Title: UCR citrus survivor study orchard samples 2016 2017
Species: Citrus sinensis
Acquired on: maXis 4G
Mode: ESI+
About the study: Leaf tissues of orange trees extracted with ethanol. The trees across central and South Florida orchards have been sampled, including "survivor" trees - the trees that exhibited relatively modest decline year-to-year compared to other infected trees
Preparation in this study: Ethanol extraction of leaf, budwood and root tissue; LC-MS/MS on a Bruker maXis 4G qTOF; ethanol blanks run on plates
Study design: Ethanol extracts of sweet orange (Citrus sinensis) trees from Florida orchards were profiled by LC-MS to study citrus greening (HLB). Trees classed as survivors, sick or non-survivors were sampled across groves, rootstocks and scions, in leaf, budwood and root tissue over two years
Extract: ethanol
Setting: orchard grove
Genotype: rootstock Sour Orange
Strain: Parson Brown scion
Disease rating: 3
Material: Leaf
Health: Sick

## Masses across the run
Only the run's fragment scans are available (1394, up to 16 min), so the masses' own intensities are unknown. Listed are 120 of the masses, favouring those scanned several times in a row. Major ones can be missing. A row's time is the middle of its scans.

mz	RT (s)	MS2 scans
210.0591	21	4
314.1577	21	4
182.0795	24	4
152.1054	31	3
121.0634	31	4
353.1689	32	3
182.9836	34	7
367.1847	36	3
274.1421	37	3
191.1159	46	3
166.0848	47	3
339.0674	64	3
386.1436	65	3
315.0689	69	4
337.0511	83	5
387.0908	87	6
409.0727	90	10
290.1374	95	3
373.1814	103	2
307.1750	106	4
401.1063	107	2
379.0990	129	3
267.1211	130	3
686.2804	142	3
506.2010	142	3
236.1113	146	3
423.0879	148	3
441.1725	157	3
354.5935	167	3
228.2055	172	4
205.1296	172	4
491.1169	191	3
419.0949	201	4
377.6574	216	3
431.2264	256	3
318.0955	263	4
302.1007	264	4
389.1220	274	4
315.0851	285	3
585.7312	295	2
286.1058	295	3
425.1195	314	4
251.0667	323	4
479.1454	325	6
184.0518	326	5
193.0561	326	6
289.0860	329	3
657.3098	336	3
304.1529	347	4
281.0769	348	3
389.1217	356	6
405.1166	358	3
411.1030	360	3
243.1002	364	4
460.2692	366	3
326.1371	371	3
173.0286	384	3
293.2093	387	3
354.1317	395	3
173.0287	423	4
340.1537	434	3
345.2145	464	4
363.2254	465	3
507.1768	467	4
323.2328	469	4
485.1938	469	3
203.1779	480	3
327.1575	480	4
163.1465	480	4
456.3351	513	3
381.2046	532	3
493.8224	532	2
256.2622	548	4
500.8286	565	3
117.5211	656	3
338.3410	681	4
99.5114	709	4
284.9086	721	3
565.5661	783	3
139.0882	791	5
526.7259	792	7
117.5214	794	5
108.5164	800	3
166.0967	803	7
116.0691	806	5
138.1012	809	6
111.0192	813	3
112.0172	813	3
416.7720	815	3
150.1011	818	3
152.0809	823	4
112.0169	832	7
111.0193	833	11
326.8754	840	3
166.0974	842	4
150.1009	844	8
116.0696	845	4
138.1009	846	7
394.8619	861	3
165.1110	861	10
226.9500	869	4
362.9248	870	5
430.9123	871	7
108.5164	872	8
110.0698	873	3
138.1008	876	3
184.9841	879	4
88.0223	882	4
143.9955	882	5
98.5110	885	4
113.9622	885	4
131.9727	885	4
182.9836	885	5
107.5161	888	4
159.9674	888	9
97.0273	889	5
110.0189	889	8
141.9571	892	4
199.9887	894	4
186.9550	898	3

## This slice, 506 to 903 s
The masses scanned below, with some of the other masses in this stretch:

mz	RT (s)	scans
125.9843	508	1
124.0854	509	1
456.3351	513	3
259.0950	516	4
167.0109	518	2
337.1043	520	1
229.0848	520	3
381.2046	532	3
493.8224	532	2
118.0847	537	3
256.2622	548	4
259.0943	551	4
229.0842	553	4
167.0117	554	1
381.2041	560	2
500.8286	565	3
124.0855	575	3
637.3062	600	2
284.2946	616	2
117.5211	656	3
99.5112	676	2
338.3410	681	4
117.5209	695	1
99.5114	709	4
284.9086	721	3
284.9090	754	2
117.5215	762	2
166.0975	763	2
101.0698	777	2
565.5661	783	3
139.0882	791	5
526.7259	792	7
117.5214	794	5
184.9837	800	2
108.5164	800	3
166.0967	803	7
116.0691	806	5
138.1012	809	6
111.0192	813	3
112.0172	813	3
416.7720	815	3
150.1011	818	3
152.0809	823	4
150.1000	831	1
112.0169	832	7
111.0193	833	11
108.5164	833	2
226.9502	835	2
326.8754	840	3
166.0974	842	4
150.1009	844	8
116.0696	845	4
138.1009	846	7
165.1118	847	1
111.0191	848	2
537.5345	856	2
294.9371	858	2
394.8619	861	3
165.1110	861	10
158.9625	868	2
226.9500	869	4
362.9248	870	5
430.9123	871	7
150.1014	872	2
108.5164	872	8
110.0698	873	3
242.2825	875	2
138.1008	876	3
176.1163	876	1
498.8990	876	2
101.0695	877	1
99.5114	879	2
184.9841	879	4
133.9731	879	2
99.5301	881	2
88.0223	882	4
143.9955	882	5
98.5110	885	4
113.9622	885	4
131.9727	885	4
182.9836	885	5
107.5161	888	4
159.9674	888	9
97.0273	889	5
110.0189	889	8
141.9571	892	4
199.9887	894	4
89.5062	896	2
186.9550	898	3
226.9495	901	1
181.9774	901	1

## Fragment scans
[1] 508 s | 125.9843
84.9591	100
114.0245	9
Reads as inorganic or metal-containing ion. A better scan would help confirm this. (p = 0.60)

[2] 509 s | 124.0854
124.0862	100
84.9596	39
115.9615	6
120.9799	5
Reads as inorganic or metal-containing ion. A better scan would help confirm this. (p = 0.71)

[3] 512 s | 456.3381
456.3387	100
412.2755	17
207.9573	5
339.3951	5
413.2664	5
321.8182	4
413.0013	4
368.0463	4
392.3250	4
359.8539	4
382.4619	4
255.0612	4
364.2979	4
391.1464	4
C31H42N3+; most likely C31H42N3 as [M]+. No structure assigned.

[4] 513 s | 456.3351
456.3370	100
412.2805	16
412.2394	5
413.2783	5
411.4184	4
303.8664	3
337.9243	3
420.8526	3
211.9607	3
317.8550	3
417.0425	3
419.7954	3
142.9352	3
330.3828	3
Ion formula probably C31H42N3+. A better scan would help confirm this.

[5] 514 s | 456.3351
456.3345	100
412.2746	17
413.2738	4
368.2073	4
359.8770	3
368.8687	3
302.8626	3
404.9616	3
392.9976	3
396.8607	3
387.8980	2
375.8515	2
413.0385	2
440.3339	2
Ion formula probably C31H42N3+.

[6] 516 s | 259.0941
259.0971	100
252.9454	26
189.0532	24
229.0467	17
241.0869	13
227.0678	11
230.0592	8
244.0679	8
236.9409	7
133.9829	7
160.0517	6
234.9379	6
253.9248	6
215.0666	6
Composition C15H15O4+; not identified further. A better scan would help confirm this.

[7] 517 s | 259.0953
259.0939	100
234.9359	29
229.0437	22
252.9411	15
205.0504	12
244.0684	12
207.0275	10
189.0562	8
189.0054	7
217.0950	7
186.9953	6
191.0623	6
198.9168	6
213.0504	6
Composition C15H15O4+; not identified further. A better scan would help confirm this.

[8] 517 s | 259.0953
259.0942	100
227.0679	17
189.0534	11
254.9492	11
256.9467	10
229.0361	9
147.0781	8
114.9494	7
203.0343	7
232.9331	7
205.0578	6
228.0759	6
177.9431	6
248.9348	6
Composition C15H15O4+; not identified further. A better scan would help confirm this.

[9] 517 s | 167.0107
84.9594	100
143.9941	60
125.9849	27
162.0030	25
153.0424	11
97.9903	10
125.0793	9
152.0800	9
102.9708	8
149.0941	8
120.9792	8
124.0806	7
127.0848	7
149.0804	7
Reads as inorganic or metal-containing ion. (p = 0.80)

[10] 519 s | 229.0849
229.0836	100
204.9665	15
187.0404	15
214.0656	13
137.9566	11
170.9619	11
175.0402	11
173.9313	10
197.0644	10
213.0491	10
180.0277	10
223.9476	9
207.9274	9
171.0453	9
Ion formula probably C14H13O3+.

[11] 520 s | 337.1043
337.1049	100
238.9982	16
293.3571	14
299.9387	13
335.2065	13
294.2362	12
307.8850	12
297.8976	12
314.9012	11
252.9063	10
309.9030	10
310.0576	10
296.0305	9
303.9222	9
Ion formula probably C18H18NaO5+. A better scan would help confirm this. Much of the strong signal is not assigned to this ion.

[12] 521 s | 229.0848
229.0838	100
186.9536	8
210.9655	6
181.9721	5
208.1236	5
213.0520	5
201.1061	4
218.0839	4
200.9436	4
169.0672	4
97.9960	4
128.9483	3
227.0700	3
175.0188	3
Composition C14H13O3+; not identified further. A better scan would help confirm this.

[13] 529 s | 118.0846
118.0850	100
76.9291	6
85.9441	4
Reads as inorganic or metal-containing ion. A better scan would help confirm this. (p = 0.72)

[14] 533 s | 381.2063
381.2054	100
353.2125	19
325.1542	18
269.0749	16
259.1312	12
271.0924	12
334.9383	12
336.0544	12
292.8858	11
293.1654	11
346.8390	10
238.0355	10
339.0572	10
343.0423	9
Composition C24H29O4+; not identified further. A better scan would help confirm this.

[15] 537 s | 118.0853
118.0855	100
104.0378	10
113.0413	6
Composition C5H12NO2+; not identified further. A better scan would help confirm this.

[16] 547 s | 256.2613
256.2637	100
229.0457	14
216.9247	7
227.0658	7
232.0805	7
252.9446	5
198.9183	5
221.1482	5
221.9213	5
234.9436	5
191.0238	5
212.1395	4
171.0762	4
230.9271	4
Ion formula probably C16H34NO+. A better scan would help confirm this.

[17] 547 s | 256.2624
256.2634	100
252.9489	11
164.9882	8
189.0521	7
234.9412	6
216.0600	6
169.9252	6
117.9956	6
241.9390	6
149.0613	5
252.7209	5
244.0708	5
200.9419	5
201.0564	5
Ion formula probably C16H34NO+. A better scan would help confirm this.

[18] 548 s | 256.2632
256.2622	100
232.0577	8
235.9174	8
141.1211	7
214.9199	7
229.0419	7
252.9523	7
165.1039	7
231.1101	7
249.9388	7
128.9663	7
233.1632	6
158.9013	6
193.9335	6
Ion formula probably C16H34NO+. A better scan would help confirm this.

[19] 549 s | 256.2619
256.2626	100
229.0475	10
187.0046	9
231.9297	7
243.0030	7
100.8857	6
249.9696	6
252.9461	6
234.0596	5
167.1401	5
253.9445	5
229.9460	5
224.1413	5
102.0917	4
Ion formula probably C16H34NO+. A better scan would help confirm this.

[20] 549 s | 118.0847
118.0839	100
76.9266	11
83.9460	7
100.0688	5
Reads as inorganic or metal-containing ion. A better scan would help confirm this. (p = 0.55)

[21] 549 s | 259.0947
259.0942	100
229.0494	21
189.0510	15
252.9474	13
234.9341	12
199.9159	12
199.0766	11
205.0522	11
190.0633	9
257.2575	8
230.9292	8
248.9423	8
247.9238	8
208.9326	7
Composition C15H15O4+; not identified further. A better scan would help confirm this.

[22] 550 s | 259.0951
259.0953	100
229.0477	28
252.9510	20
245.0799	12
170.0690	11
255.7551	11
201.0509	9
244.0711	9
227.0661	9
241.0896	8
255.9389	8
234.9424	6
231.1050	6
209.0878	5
Ion formula probably C15H15O4+.

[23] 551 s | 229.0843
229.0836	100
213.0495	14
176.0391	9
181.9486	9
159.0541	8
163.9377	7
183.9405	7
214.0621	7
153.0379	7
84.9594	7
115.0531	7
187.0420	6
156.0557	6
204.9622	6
Composition C14H13O3+; not identified further. A better scan would help confirm this.

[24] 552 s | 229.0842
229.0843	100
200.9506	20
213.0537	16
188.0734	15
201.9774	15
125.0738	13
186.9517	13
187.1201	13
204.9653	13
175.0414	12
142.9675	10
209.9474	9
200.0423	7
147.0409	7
Composition C14H13O3+; not identified further. A better scan would help confirm this.

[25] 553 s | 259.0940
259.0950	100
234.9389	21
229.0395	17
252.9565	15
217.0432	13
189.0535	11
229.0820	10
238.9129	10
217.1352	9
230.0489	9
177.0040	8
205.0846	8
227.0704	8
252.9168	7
Composition C15H15O4+; not identified further. A better scan would help confirm this.

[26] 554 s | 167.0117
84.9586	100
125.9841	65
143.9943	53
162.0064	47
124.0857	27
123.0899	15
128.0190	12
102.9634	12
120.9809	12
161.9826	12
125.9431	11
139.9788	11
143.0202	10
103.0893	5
Likely calcium adduct ion: CaC5H7N2O2+. A better scan would help confirm this. (p = 0.76)

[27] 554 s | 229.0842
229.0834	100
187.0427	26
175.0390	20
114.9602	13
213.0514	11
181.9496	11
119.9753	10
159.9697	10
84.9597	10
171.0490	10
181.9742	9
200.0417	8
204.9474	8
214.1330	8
Composition C14H13O3+; not identified further. A better scan would help confirm this.

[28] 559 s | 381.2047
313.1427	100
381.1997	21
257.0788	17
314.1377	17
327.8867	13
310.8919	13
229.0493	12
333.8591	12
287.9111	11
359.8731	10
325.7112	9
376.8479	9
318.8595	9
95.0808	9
C24H29O4+; most likely C24H28O4 as [M+H]+. No structure assigned. (p = 0.81). Likely class: Coumarins and derivatives. A better scan would help confirm this.
Assigned peaks: 229.0493 = C13H9O4+; 257.0788 = C15H13O4+; 313.1427 = C19H21O4+ loss of C5H8
Structure candidates for C24H28O4 [M+H]+, most likely first: Ponfolin, C=CC(C)(C)Oc1c2c(c(C(C)(C)C=C)c3oc(=O)ccc13)OC(C)(C)C=C2 (39%); Clausarin, C=CC(C)(C)c1cc2c(O)c3c(c(C(C)(C)C=C)c2oc1=O)OC(C)(C)C=C3 (5%); other (56%)

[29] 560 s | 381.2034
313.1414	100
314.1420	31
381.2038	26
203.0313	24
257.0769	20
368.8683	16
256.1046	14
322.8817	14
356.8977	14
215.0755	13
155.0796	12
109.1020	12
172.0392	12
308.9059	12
Ion formula probably C22H30NaO4+.

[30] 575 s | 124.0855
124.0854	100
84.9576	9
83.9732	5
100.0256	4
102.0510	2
Reads as inorganic or metal-containing ion. A better scan would help confirm this. (p = 0.75)

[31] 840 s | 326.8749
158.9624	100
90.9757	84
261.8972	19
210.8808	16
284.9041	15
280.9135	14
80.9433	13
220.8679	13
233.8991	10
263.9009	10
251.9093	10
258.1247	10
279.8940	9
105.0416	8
Likely salt cluster ion: C2H6O6Cl2Na4K+. A better scan would help confirm this. (p = 0.93)

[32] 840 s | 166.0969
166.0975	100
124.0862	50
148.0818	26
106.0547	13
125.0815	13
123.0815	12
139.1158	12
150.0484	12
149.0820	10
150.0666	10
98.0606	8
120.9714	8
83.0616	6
Ion formula probably C8H12N3O+. A better scan would help confirm this.

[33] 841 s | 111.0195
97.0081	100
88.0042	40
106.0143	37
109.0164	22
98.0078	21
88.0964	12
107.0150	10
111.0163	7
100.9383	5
Ion formula probably C2H8O3P+. A better scan would help confirm this. Much of the strong signal is not assigned to this ion.

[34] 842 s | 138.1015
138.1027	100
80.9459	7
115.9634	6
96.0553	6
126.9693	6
Ion formula probably C7H12N3+.

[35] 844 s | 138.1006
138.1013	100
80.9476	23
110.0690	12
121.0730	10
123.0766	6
C7H12N3+; most likely C7H11N3 as [M+H]+. No structure assigned.

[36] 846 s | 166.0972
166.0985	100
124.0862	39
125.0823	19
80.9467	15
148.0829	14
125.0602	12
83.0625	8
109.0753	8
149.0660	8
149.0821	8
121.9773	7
C8H12N3O+; most likely C8H11N3O as [M+H]+. No structure assigned.

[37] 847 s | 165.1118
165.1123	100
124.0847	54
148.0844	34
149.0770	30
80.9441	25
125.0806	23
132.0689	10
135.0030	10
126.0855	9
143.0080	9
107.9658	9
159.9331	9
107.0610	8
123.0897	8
Ion formula probably C8H13N4+. A better scan would help confirm this.

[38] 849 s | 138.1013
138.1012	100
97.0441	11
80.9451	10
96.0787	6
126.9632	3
Ion formula probably C7H12N3+. A better scan would help confirm this.

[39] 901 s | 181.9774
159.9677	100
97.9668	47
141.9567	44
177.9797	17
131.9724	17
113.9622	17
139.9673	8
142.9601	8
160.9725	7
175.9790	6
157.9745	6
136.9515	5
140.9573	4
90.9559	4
Reads as inorganic or metal-containing ion. (p = 0.80)

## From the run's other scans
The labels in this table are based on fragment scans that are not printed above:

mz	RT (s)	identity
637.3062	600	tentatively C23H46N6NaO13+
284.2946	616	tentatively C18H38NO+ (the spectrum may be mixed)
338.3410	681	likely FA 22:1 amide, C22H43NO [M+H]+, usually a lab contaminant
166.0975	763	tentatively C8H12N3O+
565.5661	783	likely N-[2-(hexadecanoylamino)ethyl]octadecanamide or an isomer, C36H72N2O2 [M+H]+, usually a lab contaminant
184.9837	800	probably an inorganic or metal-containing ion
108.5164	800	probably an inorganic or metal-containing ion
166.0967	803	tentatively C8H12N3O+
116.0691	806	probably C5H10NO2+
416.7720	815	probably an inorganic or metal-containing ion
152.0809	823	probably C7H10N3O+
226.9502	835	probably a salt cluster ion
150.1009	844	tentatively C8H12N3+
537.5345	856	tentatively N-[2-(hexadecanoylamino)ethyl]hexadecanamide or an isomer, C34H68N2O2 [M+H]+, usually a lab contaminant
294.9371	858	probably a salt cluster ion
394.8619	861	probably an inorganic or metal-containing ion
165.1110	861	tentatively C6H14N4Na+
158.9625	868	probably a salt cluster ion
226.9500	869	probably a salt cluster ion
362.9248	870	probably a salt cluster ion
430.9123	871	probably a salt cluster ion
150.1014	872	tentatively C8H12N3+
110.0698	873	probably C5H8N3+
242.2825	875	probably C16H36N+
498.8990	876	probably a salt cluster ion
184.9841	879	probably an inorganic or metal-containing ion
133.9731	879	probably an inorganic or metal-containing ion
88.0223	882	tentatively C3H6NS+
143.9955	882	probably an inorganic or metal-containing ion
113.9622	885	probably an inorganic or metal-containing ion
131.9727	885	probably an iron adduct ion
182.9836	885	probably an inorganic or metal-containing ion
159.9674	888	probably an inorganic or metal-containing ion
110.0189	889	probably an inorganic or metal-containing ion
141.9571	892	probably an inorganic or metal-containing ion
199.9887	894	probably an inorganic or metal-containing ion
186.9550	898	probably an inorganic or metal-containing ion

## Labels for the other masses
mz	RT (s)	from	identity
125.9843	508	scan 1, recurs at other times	probably an inorganic or metal-containing ion (perhaps background, or a peak's tail)
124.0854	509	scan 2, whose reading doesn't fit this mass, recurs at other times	no label (perhaps background, or a peak's tail)
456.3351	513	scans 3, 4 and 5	probably C31H42N3 [M]+
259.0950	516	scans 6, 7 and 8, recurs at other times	probably C15H15O4+ (perhaps background, or a peak's tail)
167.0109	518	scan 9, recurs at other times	probably an inorganic or metal-containing ion (perhaps background, or a peak's tail)
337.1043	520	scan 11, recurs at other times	tentatively C18H18NaO5+ (the spectrum may be mixed) (perhaps background, or a peak's tail)
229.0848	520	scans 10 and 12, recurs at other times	tentatively C14H13O3+ (perhaps background, or a peak's tail)
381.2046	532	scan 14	probably C24H29O4+
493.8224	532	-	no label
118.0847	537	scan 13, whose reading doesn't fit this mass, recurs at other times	no label (perhaps background, or a peak's tail)
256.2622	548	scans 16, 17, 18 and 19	tentatively C16H34NO+
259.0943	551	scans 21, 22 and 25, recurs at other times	probably C15H15O4+ (perhaps background, or a peak's tail)
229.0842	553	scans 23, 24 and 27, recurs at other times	probably C14H13O3+ (perhaps background, or a peak's tail)
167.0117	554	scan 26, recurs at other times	probably a calcium adduct ion (perhaps background, or a peak's tail)
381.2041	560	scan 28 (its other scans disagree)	probably C24H28O4 [M+H]+
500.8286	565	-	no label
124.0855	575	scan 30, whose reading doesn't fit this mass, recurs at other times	no label (perhaps background, or a peak's tail)
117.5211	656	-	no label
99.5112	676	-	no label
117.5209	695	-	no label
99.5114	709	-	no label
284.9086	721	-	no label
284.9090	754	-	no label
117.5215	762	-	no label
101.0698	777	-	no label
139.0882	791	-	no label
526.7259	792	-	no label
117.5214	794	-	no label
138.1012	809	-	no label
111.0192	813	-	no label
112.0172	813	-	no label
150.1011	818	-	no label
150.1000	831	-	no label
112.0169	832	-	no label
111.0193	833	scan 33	tentatively C2H8O3P+ (the spectrum may be mixed)
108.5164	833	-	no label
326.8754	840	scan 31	probably a salt cluster ion
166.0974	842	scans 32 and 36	probably C8H11N3O [M+H]+
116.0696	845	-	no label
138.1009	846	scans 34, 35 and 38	probably C7H11N3 [M+H]+
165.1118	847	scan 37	tentatively C8H13N4+
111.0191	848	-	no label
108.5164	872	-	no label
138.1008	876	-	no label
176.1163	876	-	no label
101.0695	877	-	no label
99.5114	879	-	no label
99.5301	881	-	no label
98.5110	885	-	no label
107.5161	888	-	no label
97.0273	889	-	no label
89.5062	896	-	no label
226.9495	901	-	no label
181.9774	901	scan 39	probably an inorganic or metal-containing ion